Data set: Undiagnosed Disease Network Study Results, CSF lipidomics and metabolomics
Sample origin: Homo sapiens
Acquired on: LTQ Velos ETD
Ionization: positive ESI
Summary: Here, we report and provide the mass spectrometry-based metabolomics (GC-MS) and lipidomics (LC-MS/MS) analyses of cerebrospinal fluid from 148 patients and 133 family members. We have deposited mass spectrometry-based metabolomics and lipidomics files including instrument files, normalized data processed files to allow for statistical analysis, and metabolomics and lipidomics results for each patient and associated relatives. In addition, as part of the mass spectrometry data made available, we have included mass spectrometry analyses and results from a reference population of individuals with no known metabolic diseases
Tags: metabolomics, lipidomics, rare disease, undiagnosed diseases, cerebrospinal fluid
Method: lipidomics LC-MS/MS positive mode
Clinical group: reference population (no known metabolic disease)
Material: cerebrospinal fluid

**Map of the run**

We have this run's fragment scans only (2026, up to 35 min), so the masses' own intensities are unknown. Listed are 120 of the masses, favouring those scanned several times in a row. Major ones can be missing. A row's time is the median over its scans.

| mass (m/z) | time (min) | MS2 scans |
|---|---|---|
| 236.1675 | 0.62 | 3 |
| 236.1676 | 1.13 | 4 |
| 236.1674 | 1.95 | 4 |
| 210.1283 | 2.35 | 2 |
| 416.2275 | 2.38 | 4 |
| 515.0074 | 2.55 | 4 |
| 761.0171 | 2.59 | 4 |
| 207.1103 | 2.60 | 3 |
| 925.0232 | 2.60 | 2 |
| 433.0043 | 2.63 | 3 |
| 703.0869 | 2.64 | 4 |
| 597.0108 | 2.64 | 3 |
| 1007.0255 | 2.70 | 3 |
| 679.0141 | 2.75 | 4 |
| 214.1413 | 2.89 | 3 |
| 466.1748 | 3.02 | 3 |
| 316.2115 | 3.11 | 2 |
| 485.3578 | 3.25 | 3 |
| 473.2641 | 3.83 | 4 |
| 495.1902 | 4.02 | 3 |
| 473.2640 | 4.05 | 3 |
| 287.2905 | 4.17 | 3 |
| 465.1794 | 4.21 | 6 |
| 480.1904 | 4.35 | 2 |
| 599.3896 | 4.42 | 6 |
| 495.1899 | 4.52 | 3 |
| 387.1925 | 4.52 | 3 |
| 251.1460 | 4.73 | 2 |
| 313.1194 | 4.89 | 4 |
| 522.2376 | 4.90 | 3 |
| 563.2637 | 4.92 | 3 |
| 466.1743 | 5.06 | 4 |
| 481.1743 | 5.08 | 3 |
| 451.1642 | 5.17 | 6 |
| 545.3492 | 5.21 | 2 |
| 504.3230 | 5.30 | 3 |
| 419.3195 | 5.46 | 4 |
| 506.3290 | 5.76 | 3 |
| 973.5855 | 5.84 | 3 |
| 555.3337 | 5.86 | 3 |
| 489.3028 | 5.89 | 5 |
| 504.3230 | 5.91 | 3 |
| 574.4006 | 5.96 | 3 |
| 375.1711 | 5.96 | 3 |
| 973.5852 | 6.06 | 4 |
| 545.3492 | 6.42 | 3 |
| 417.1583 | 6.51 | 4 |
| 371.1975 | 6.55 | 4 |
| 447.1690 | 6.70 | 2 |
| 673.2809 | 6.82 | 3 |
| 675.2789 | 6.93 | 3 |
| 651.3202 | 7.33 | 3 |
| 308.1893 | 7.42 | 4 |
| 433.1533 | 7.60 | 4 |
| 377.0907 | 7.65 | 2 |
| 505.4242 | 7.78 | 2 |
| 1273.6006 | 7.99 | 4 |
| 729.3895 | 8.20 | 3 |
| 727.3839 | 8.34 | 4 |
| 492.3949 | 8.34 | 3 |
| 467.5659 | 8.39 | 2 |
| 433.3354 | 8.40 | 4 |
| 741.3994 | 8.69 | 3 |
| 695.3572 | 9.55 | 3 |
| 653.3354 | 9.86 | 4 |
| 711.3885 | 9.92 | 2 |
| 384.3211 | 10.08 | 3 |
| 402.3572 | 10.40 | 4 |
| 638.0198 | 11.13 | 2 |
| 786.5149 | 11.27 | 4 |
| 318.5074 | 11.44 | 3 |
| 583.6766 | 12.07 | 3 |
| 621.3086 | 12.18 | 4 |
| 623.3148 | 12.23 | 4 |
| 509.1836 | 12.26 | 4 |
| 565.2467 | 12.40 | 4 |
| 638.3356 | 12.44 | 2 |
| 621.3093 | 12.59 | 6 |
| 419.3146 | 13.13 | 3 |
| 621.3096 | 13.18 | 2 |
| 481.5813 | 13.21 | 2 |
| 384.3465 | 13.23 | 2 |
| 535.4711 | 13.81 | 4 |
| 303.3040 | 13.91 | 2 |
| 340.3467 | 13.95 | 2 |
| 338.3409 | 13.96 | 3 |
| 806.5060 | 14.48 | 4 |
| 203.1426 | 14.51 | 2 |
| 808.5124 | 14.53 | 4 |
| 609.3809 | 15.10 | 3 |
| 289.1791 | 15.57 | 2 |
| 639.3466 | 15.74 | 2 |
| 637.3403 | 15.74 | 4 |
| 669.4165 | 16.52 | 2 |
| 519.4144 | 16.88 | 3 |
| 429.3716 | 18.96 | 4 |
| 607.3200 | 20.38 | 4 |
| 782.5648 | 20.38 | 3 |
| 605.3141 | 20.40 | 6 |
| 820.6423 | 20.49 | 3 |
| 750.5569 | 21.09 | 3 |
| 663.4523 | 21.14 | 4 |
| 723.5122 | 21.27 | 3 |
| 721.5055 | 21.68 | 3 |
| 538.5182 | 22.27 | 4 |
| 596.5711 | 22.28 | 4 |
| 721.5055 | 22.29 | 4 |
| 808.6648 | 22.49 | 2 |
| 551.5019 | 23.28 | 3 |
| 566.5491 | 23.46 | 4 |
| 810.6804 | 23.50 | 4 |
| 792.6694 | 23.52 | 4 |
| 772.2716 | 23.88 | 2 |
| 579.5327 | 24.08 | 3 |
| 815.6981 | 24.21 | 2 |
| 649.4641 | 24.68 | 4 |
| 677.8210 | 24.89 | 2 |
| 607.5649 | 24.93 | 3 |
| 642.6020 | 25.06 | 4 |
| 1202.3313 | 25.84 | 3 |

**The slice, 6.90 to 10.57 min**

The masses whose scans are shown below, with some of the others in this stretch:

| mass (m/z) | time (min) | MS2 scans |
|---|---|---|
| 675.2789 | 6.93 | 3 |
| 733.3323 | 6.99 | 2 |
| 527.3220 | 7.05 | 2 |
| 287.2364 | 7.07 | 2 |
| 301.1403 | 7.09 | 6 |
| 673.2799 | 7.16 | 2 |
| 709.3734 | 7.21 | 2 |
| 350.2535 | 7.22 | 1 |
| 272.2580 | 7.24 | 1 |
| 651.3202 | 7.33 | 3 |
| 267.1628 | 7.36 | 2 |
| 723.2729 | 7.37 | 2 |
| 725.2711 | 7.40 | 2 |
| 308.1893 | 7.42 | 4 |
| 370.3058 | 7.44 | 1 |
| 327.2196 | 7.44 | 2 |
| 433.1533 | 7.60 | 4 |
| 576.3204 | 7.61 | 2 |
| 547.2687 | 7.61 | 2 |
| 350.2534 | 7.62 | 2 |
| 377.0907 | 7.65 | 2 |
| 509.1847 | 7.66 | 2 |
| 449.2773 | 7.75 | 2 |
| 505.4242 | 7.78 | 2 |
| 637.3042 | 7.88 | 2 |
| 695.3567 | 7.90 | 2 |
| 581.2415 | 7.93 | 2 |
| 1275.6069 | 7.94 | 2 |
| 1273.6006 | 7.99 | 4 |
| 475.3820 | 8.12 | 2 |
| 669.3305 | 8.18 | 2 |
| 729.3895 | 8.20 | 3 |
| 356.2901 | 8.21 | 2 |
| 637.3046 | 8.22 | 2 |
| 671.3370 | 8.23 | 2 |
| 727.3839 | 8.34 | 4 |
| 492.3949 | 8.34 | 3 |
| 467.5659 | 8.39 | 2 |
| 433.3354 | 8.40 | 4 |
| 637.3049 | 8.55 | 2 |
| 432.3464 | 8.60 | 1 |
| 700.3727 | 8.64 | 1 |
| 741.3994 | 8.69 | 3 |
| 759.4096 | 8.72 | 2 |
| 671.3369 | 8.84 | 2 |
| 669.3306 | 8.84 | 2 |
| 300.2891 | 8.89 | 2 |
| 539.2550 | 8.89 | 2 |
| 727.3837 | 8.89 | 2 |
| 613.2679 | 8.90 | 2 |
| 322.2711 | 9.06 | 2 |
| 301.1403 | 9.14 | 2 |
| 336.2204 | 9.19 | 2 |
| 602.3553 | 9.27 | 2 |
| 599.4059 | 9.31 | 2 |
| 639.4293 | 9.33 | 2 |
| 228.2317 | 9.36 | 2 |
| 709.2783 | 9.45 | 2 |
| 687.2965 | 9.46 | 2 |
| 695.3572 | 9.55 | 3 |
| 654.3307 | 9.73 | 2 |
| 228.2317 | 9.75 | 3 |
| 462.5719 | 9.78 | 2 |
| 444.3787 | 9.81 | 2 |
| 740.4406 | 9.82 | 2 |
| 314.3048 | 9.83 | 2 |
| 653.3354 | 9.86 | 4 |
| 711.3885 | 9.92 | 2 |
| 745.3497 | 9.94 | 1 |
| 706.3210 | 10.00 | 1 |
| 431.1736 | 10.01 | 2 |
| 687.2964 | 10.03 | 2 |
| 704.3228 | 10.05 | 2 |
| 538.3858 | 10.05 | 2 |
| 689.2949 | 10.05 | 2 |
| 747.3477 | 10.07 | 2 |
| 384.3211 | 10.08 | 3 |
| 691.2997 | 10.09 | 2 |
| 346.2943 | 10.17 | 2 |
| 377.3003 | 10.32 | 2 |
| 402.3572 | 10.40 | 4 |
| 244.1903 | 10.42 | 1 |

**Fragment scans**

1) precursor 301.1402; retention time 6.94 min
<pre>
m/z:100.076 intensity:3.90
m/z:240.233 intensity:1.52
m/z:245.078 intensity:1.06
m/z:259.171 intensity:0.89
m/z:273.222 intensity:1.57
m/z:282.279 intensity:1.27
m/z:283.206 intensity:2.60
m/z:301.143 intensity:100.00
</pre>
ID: The ion is C16H22NaO4+. This ion alone may not settle the call.

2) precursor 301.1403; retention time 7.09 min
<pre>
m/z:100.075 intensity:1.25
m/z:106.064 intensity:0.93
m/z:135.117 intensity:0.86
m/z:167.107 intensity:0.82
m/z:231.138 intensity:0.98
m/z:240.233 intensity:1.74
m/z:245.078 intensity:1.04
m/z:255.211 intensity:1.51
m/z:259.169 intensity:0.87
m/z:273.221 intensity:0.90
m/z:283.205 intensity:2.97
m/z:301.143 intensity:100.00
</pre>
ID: The ion is C16H22NaO4+. This ion alone may not settle the call.

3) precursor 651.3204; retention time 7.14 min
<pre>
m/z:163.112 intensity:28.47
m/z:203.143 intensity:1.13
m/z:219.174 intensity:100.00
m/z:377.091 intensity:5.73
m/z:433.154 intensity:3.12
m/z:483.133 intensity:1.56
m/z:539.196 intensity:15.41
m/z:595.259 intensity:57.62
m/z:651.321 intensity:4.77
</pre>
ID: Mass differences fit C4H8 to 595.259. Formula candidates: C30H51O15+ 0.24.

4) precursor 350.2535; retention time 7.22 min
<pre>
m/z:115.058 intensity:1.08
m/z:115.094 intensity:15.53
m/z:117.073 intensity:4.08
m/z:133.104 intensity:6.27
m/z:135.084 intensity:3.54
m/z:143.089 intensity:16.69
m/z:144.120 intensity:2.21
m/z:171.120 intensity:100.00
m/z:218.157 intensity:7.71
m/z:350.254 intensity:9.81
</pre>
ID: Formula candidates: C21H36NOS+ 0.25.

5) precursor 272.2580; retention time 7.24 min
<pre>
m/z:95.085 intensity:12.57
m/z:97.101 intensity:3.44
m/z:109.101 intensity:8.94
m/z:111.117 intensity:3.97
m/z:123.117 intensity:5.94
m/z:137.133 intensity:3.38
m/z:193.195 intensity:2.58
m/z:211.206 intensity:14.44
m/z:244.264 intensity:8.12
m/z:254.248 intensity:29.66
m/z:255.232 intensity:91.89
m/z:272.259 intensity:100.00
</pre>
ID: Tentative: Myristoyl Ethanolamide (C16H33NO2, [M+H]+), CCCCCCCCCCCCCC(=O)NCCO, or a close isomer. Lipid shorthand: NAE 14:0. The spectrum does not place double bonds or branches. Belongs to Organonitrogen compounds.
Assigned peaks: m/z 95.085 C7H11+; m/z 97.101 C7H13+; m/z 109.101 C8H13+; m/z 111.117 C8H15+; m/z 123.117 C9H15+; m/z 211.206 C14H27O+ (loss of C2H7NO); m/z 254.248 C16H32NO+ (loss of H2O); m/z 255.232 C16H31O2+ (loss of NH3); m/z 272.259 C16H34NO2+ precursor

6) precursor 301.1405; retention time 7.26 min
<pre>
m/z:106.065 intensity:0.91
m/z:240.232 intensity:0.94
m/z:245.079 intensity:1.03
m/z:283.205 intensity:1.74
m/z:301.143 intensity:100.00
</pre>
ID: The ion is C16H22NaO4+. This ion alone may not settle the call.

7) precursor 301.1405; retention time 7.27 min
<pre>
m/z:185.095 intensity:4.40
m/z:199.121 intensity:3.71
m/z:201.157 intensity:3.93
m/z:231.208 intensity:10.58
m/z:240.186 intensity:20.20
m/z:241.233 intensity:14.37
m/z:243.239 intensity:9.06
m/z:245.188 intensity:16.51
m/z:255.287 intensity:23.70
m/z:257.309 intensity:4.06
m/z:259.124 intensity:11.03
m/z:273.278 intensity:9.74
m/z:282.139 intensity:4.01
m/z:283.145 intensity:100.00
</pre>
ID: Tentative composition C16H22NaO4+. This ion alone may not settle the call.

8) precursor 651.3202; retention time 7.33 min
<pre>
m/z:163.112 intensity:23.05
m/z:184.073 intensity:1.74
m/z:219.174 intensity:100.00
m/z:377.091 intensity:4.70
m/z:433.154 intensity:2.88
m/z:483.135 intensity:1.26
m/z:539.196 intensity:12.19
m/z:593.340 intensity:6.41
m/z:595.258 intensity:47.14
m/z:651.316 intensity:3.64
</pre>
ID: Mass differences fit C4H8 to 595.258. Formula candidates: C30H51O15+ 0.33.

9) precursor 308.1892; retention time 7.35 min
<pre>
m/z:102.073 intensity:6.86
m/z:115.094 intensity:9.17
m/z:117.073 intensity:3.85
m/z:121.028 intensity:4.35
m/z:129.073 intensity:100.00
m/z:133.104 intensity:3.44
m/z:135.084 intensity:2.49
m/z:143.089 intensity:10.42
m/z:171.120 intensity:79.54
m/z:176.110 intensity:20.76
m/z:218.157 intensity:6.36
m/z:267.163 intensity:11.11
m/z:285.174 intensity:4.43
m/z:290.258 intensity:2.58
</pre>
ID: Formula candidates: C14H30NO4S+ 0.60. Top candidate: [M+H]+ of C14H29NO4S. If C14H30NO4S+: assigned ions: 267.163 C12H27O4S+, 218.157 C11H24NOS+, 176.110 C8H18NOS+, 171.120 C10H19S+, 143.089 C8H15S+, 129.073 C7H13S+, 121.028 C7H5O2+.

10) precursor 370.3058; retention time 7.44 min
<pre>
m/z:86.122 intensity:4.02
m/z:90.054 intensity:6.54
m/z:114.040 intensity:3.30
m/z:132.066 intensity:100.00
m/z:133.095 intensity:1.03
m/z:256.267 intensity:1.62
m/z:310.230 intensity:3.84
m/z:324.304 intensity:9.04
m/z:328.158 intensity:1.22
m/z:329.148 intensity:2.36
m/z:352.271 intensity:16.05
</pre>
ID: Ion C20H40N3O3+, likely [M+H]+ of C20H39N3O3; structure open. Class: Carboxylic acids and derivatives. A better scan would help confirm this.
Assigned peaks: m/z 90.054 C3H8NO2+; m/z 132.066 C5H10NO3+; m/z 324.304 C19H38N3O+ (loss of CH2O2)

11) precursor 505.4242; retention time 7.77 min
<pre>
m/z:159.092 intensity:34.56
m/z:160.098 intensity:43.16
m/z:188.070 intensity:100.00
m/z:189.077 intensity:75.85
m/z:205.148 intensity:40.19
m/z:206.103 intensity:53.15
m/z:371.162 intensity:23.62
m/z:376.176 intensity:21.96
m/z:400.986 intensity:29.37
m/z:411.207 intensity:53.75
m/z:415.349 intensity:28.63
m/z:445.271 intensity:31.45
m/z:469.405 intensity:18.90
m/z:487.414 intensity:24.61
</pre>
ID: Tentative composition C32H57O4+. The call may need more than this one scan.

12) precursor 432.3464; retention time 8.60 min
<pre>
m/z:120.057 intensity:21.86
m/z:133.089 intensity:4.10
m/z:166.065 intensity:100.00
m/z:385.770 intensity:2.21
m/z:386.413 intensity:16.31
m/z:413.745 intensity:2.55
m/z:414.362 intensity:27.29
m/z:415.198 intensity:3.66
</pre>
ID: [M+H]+ of C27H45NO3; probably N-Stearoyl phenylalanine, CCCCCCCCCCCCCCCCCC(=O)NC(Cc1ccccc1)C(=O)O or a near isomer.
Assigned peaks: m/z 166.065 C12H8N+
Possible structures for C27H45NO3 [M+H]+ (probability): 0.37 N-Stearoyl phenylalanine, CCCCCCCCCCCCCCCCCC(=O)NC(Cc1ccccc1)C(=O)O; 0.20 CCCCCCCCC=CCCCCCCCCNC(Cc1ccc(O)cc1)C(=O)O; 0.43 none of these

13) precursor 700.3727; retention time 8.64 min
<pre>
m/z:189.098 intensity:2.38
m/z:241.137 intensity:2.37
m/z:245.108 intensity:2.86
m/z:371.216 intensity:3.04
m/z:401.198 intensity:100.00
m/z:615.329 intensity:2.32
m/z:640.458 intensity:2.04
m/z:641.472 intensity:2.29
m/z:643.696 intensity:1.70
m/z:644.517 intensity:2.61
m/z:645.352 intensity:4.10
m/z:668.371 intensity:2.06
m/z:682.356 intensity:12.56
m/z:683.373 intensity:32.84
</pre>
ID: Formula candidates: C42H49F3N3O3+ 0.83. Top candidate: [M+H]+ of C42H48F3N3O3. If C42H49F3N3O3+: assigned ions: 682.356 C42H47F3N3O2+, 645.352 C41H48F3O3+.

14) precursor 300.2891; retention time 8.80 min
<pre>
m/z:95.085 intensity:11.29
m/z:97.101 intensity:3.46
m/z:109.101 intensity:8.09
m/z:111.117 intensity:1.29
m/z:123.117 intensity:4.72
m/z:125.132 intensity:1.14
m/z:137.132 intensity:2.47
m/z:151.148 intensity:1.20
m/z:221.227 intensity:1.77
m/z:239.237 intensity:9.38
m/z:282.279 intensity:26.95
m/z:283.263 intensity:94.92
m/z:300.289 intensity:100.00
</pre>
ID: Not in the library, but it fragments like Myristoyl Ethanolamide (CCCCCCCCCCCCCC(=O)NCCO) offset by +28.0313 = +C2H4. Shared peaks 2, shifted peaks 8. So [M+H]+ of C18H37NO2. Likely change: C2H4 more (chain two carbons longer, or two methyls). The scaffold is a hypothesis.
Assigned peaks: m/z 95.085 C7H11+; m/z 97.101 C7H13+; m/z 109.101 C8H13+; m/z 111.117 C8H15+; m/z 123.117 C9H15+; m/z 125.132 C9H17+; m/z 137.132 C10H17+; m/z 151.148 C11H19+; m/z 239.237 C16H31O+ (loss of C2H7NO); m/z 282.279 C18H36NO+ (loss of H2O); m/z 283.263 C18H35O2+ (loss of NH3); m/z 300.289 C18H38NO2+ precursor

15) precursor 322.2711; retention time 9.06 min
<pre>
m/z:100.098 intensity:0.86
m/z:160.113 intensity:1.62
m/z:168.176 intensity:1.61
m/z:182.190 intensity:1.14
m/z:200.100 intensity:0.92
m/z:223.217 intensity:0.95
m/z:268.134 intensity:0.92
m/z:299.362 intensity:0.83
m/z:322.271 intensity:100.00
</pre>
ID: Tentative composition C18H37NNaO2+. This ion alone may not settle the call.

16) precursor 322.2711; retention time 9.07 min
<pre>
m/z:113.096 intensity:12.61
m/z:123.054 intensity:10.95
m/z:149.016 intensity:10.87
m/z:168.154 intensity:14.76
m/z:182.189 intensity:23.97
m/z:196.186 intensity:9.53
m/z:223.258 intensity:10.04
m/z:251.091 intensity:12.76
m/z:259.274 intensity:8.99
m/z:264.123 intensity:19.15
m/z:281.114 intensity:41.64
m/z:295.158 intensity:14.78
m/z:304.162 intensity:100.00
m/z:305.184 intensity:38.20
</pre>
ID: The ion is C18H37NNaO2+. This ion alone may not settle the call.

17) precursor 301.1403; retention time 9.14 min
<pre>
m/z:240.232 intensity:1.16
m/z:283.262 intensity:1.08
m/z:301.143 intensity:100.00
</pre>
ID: The ion is C16H22NaO4+. This ion alone may not settle the call.

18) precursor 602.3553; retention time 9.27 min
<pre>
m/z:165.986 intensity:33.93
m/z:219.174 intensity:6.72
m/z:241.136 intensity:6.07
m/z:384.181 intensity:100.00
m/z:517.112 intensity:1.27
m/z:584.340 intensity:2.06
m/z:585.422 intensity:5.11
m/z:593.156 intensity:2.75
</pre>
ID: Likely Cn1c(=O)n(Cc2cc(C(C)(C)C)c(O)c(C(C)(C)C)c2)c(=O)n(Cc2cc(C(C)(C)C)c(O)c(C(C)(C)C)c2)c1=O (C34H49N3O5, [M+Na]+). Class: Benzene and substituted derivatives. A better scan would help confirm this.
Assigned peaks: m/z 165.986 C3HN3NaO4+; m/z 241.136 C15H17N2O+
Possible structures for C34H49N3O5 [M+Na]+ (probability): 0.73 Cn1c(=O)n(Cc2cc(C(C)(C)C)c(O)c(C(C)(C)C)c2)c(=O)n(Cc2cc(C(C)(C)C)c(O)c(C(C)(C)C)c2)c1=O; 0.27 none of these

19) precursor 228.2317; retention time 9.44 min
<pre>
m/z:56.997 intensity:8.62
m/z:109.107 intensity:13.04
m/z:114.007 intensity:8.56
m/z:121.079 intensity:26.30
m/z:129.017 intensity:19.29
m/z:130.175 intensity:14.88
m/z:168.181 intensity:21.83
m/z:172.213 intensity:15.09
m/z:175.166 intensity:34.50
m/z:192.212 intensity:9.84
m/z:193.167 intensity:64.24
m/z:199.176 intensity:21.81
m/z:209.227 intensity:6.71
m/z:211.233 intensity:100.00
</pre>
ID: Tentative composition C14H30NO+. A better scan would help confirm this.

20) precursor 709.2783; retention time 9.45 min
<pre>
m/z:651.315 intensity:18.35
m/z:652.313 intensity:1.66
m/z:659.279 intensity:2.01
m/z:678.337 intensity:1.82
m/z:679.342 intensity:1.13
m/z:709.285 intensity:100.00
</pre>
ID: Unknown.

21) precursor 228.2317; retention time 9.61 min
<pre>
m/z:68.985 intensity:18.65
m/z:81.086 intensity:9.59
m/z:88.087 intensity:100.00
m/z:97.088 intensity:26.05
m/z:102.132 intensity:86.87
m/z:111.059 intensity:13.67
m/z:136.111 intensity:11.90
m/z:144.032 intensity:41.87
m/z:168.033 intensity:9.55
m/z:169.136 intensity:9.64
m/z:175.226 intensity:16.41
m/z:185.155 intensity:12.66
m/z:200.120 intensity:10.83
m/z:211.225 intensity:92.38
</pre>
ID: Tentative composition C14H30NO+. A better scan would help confirm this. Much of the strong signal is not assigned to this ion.

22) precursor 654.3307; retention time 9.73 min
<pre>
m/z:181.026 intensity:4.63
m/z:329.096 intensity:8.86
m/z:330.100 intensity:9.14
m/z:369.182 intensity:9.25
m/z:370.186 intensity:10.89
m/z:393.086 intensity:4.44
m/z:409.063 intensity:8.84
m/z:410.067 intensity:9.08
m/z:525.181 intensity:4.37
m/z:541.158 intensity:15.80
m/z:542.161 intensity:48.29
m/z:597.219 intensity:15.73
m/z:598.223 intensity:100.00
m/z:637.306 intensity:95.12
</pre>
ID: Tentative composition C33H54NO8P2+. The call may need more than this one scan. Much of the strong signal is not assigned to this ion.

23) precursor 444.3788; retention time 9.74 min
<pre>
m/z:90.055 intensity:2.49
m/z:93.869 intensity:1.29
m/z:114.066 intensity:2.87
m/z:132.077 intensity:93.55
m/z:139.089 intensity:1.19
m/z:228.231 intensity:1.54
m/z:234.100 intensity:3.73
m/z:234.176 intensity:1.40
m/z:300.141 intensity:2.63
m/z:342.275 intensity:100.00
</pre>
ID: Tentative composition C24H50N3O4+. A better scan would help confirm this.
Assigned peaks: m/z 132.077 C4H10N3O2+; m/z 342.275 C18H36N3O3+

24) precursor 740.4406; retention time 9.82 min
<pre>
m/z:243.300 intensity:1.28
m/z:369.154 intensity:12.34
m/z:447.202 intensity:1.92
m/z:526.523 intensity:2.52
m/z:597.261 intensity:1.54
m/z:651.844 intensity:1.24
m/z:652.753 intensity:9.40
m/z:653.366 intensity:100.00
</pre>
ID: Formula candidates: C39H68NO8P2+ 0.08.

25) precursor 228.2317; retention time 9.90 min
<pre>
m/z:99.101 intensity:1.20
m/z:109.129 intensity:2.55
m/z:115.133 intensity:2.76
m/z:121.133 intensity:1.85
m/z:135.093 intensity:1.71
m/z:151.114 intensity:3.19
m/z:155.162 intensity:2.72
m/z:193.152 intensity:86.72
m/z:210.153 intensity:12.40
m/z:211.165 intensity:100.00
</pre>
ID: Tentative composition C14H30NO+. A better scan would help confirm this. Much of the strong signal is not assigned to this ion.

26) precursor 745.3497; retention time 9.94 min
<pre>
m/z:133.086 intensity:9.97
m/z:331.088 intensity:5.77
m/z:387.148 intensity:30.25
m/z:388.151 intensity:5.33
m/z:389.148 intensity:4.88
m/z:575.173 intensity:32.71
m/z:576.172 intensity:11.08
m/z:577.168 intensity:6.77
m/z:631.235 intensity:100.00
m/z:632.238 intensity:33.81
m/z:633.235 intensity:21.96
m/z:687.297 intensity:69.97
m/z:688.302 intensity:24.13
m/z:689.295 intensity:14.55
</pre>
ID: No confident match or formula.

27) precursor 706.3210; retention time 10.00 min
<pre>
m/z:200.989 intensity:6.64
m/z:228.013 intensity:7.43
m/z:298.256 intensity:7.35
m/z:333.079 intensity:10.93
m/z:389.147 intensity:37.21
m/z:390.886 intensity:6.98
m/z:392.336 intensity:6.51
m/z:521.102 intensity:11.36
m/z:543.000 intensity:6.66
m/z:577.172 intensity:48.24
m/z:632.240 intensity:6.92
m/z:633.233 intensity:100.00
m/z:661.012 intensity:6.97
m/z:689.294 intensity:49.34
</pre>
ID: Mass differences fit NH3 to 689.294. Formula candidates: C34H48N3O13+ 0.08.

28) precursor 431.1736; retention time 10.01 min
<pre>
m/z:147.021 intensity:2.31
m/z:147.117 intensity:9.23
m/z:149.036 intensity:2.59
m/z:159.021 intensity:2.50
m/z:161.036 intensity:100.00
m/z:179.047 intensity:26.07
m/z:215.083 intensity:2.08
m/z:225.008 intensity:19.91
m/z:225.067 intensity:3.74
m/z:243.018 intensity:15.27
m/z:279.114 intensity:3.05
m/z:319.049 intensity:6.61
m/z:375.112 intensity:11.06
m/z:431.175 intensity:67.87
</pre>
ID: Tentative composition C20H33O6P2+.
Assigned peaks: m/z 147.117 C11H15+; m/z 161.036 C6H10O3P+; m/z 225.008 C6H11O5P2+; m/z 243.018 C6H13O6P2+; m/z 319.049 C12H17O6P2+; m/z 375.112 C16H25O6P2+ (loss of C4H8); m/z 431.175 C20H33O6P2+ precursor
Possible structures for C20H32O6P2 [M+H]+ (probability): 0.18 COP1OCC2(CO1)COP(Oc1ccc(C(C)(C)C)cc1C(C)(C)C)OC2 (in silico); 0.82 none of these

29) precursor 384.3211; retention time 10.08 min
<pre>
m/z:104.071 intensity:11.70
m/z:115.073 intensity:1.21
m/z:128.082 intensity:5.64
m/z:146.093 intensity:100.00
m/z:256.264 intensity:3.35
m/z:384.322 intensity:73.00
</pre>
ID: Ion C21H42N3O3+, likely [M+H]+ of C21H41N3O3; structure open. Class: Carboxylic acids and derivatives.
Assigned peaks: m/z 104.071 C4H10NO2+; m/z 128.082 C5H10N3O+; m/z 146.093 C5H12N3O2+; m/z 384.322 C21H42N3O3+ precursor
Possible structures for C21H41N3O3 [M+H]+ (probability): 0.15 CCCCCCCCCCCCCCCC(=O)NC(=N)N(C)CC(=O)OC (in silico); 0.85 none of these

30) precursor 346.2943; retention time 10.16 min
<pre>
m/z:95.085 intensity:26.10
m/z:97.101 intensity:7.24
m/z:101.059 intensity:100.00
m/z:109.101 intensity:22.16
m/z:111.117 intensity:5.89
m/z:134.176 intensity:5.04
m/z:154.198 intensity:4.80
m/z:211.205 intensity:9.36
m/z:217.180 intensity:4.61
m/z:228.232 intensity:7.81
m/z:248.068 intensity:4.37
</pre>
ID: Tentative composition C19H40NO4+.
Assigned peaks: m/z 95.085 C7H11+; m/z 97.101 C7H13+; m/z 101.059 C5H9O2+; m/z 109.101 C8H13+; m/z 111.117 C8H15+; m/z 211.205 C14H27O+; m/z 217.180 C12H25O3+; m/z 228.232 C14H30NO+

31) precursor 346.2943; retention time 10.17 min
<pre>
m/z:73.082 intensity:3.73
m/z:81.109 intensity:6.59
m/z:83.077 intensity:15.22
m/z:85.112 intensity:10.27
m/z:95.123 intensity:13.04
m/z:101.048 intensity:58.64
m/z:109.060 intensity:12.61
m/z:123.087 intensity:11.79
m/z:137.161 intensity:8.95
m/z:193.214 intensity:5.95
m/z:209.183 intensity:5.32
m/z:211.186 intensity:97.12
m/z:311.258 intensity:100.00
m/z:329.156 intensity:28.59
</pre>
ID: Tentative composition C19H40NO4+. A better scan would help confirm this. Much of the strong signal is not assigned to this ion.

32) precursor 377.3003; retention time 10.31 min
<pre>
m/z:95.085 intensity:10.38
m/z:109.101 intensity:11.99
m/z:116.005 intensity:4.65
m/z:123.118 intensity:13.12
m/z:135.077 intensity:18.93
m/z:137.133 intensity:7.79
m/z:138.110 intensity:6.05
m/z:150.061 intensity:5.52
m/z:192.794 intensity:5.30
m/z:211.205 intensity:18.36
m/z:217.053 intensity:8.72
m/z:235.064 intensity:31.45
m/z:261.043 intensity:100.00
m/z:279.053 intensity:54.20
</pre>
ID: Low-mass fragments fit 137.133 C10H17+, 123.118 C9H15+.

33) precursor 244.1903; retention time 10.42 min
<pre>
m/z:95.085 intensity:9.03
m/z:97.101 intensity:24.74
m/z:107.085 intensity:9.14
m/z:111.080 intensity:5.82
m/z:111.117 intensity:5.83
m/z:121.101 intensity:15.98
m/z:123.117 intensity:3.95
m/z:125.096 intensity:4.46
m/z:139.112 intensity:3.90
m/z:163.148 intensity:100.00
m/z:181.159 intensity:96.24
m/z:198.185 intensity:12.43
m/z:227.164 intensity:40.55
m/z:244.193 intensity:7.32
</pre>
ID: The ion is C13H26NO3+. This ion alone may not settle the call.
Assigned peaks: m/z 95.085 C7H11+; m/z 97.101 C7H13+; m/z 107.085 C8H11+; m/z 111.080 C7H11O+; m/z 111.117 C8H15+; m/z 121.101 C9H13+; m/z 125.096 C8H13O+; m/z 163.148 C12H19+; m/z 181.159 C12H21O+ (loss of CH5NO2); m/z 198.185 C12H24NO+ (loss of CH2O2); m/z 227.164 C13H23O3+ (loss of NH3); m/z 244.193 C13H26NO3+ precursor

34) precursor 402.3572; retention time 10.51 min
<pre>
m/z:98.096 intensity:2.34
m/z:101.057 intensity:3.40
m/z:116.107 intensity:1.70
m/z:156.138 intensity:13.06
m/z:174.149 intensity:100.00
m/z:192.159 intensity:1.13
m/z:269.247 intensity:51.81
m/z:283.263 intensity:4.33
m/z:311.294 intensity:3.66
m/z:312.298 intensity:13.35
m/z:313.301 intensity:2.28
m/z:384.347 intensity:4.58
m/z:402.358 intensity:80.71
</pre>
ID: Ion C23H48NO4+, likely [M+H]+ of C23H47NO4; structure open. A better scan would help confirm this.
Assigned peaks: m/z 156.138 C9H18NO+; m/z 174.149 C9H20NO2+; m/z 269.247 C17H33O2+; m/z 283.263 C18H35O2+; m/z 384.347 C23H46NO3+ (loss of H2O); m/z 402.358 C23H48NO4+ precursor

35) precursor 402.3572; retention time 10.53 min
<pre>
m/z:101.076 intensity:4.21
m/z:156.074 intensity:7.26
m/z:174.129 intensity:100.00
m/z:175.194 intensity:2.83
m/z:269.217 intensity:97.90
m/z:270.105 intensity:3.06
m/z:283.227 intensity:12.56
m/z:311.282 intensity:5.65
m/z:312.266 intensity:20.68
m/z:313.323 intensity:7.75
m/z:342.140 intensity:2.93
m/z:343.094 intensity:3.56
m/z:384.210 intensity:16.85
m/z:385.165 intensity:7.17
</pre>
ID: The ion is C23H48NO4+. A better scan would help confirm this.

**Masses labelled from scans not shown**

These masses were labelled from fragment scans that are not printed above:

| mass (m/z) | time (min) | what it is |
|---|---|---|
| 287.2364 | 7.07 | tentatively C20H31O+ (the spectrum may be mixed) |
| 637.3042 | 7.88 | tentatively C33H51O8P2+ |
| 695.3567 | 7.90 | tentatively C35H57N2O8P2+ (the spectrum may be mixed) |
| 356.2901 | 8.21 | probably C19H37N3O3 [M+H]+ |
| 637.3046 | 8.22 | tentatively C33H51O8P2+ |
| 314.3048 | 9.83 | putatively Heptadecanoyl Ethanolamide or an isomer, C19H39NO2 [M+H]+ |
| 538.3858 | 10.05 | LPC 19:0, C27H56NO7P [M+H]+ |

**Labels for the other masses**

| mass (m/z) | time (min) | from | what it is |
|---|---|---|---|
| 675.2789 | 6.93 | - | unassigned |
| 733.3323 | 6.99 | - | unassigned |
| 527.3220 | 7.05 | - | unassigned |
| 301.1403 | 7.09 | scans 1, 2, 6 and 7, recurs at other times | probably C16H22NaO4+ (perhaps background, or a peak's tail) |
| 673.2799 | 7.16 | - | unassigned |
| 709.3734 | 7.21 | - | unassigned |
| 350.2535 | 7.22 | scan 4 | unassigned |
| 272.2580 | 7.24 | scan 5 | tentatively Myristoyl Ethanolamide or an isomer, C16H33NO2 [M+H]+ |
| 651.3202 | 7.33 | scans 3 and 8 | unassigned |
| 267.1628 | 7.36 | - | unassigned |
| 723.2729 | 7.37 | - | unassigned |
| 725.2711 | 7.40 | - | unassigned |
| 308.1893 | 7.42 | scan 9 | unassigned |
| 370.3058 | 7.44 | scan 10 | probably C20H39N3O3 [M+H]+ |
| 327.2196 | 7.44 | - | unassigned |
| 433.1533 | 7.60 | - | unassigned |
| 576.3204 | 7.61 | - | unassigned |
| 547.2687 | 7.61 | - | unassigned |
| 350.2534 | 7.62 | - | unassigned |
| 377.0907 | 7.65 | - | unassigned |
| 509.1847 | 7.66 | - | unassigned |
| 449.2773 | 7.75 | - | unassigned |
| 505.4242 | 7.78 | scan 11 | tentatively C32H57O4+ |
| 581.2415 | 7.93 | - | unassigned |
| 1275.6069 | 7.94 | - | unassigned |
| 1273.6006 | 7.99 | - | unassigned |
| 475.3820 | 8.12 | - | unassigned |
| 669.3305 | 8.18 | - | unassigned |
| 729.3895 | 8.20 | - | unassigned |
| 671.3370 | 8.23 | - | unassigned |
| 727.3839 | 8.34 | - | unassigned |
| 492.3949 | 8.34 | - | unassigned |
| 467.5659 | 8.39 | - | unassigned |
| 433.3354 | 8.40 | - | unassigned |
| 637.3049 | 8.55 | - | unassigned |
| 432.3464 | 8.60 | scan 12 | likely N-Stearoyl phenylalanine or an isomer, C27H45NO3 [M+H]+ |
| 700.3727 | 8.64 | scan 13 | unassigned |
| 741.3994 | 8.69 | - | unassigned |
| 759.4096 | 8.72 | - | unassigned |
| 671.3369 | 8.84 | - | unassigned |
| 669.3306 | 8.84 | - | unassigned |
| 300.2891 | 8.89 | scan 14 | probably C18H37NO2 [M+H]+ |
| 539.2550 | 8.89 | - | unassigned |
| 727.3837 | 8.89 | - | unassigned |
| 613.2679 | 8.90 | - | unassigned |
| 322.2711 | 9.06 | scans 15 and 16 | tentatively C18H37NNaO2+ |
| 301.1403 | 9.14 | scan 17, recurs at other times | probably C16H22NaO4+ (perhaps background, or a peak's tail) |
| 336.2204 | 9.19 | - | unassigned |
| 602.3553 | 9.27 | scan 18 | likely Cn1c(=O)n(Cc2cc(C(C)(C)C)c(O)c(C(C)(C)C)c2)c(=O)n(Cc2cc(C(C)(C)C)c(O)c(C(C)(C)C)c2)c1=O, C34H49N3O5 [M+Na]+, usually a lab contaminant |
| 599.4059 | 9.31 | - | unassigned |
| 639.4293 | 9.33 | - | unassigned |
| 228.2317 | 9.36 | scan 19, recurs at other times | tentatively C14H30NO+ (perhaps background, or a peak's tail) |
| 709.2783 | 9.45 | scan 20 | unassigned |
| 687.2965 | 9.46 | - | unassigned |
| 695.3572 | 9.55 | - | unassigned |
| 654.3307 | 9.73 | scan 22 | tentatively C33H54NO8P2+ (the spectrum may be mixed) |
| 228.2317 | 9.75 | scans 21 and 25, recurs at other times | tentatively C14H30NO+ (the spectrum may be mixed) (perhaps background, or a peak's tail) |
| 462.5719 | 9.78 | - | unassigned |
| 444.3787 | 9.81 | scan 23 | tentatively C24H50N3O4+ |
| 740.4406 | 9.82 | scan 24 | unassigned |
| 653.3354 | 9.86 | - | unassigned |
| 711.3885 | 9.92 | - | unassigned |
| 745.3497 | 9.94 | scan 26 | unassigned |
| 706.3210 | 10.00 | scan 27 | unassigned |
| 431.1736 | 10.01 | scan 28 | tentatively C20H33O6P2+ |
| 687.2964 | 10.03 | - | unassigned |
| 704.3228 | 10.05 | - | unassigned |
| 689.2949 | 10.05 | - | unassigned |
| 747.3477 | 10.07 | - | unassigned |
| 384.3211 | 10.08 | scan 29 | probably C21H41N3O3 [M+H]+ |
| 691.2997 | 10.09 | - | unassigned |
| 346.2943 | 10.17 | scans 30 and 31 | tentatively C19H40NO4+ |
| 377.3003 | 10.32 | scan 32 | unassigned |
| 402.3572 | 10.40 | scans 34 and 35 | probably C23H47NO4 [M+H]+ |
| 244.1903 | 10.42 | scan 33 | probably C13H26NO3+ |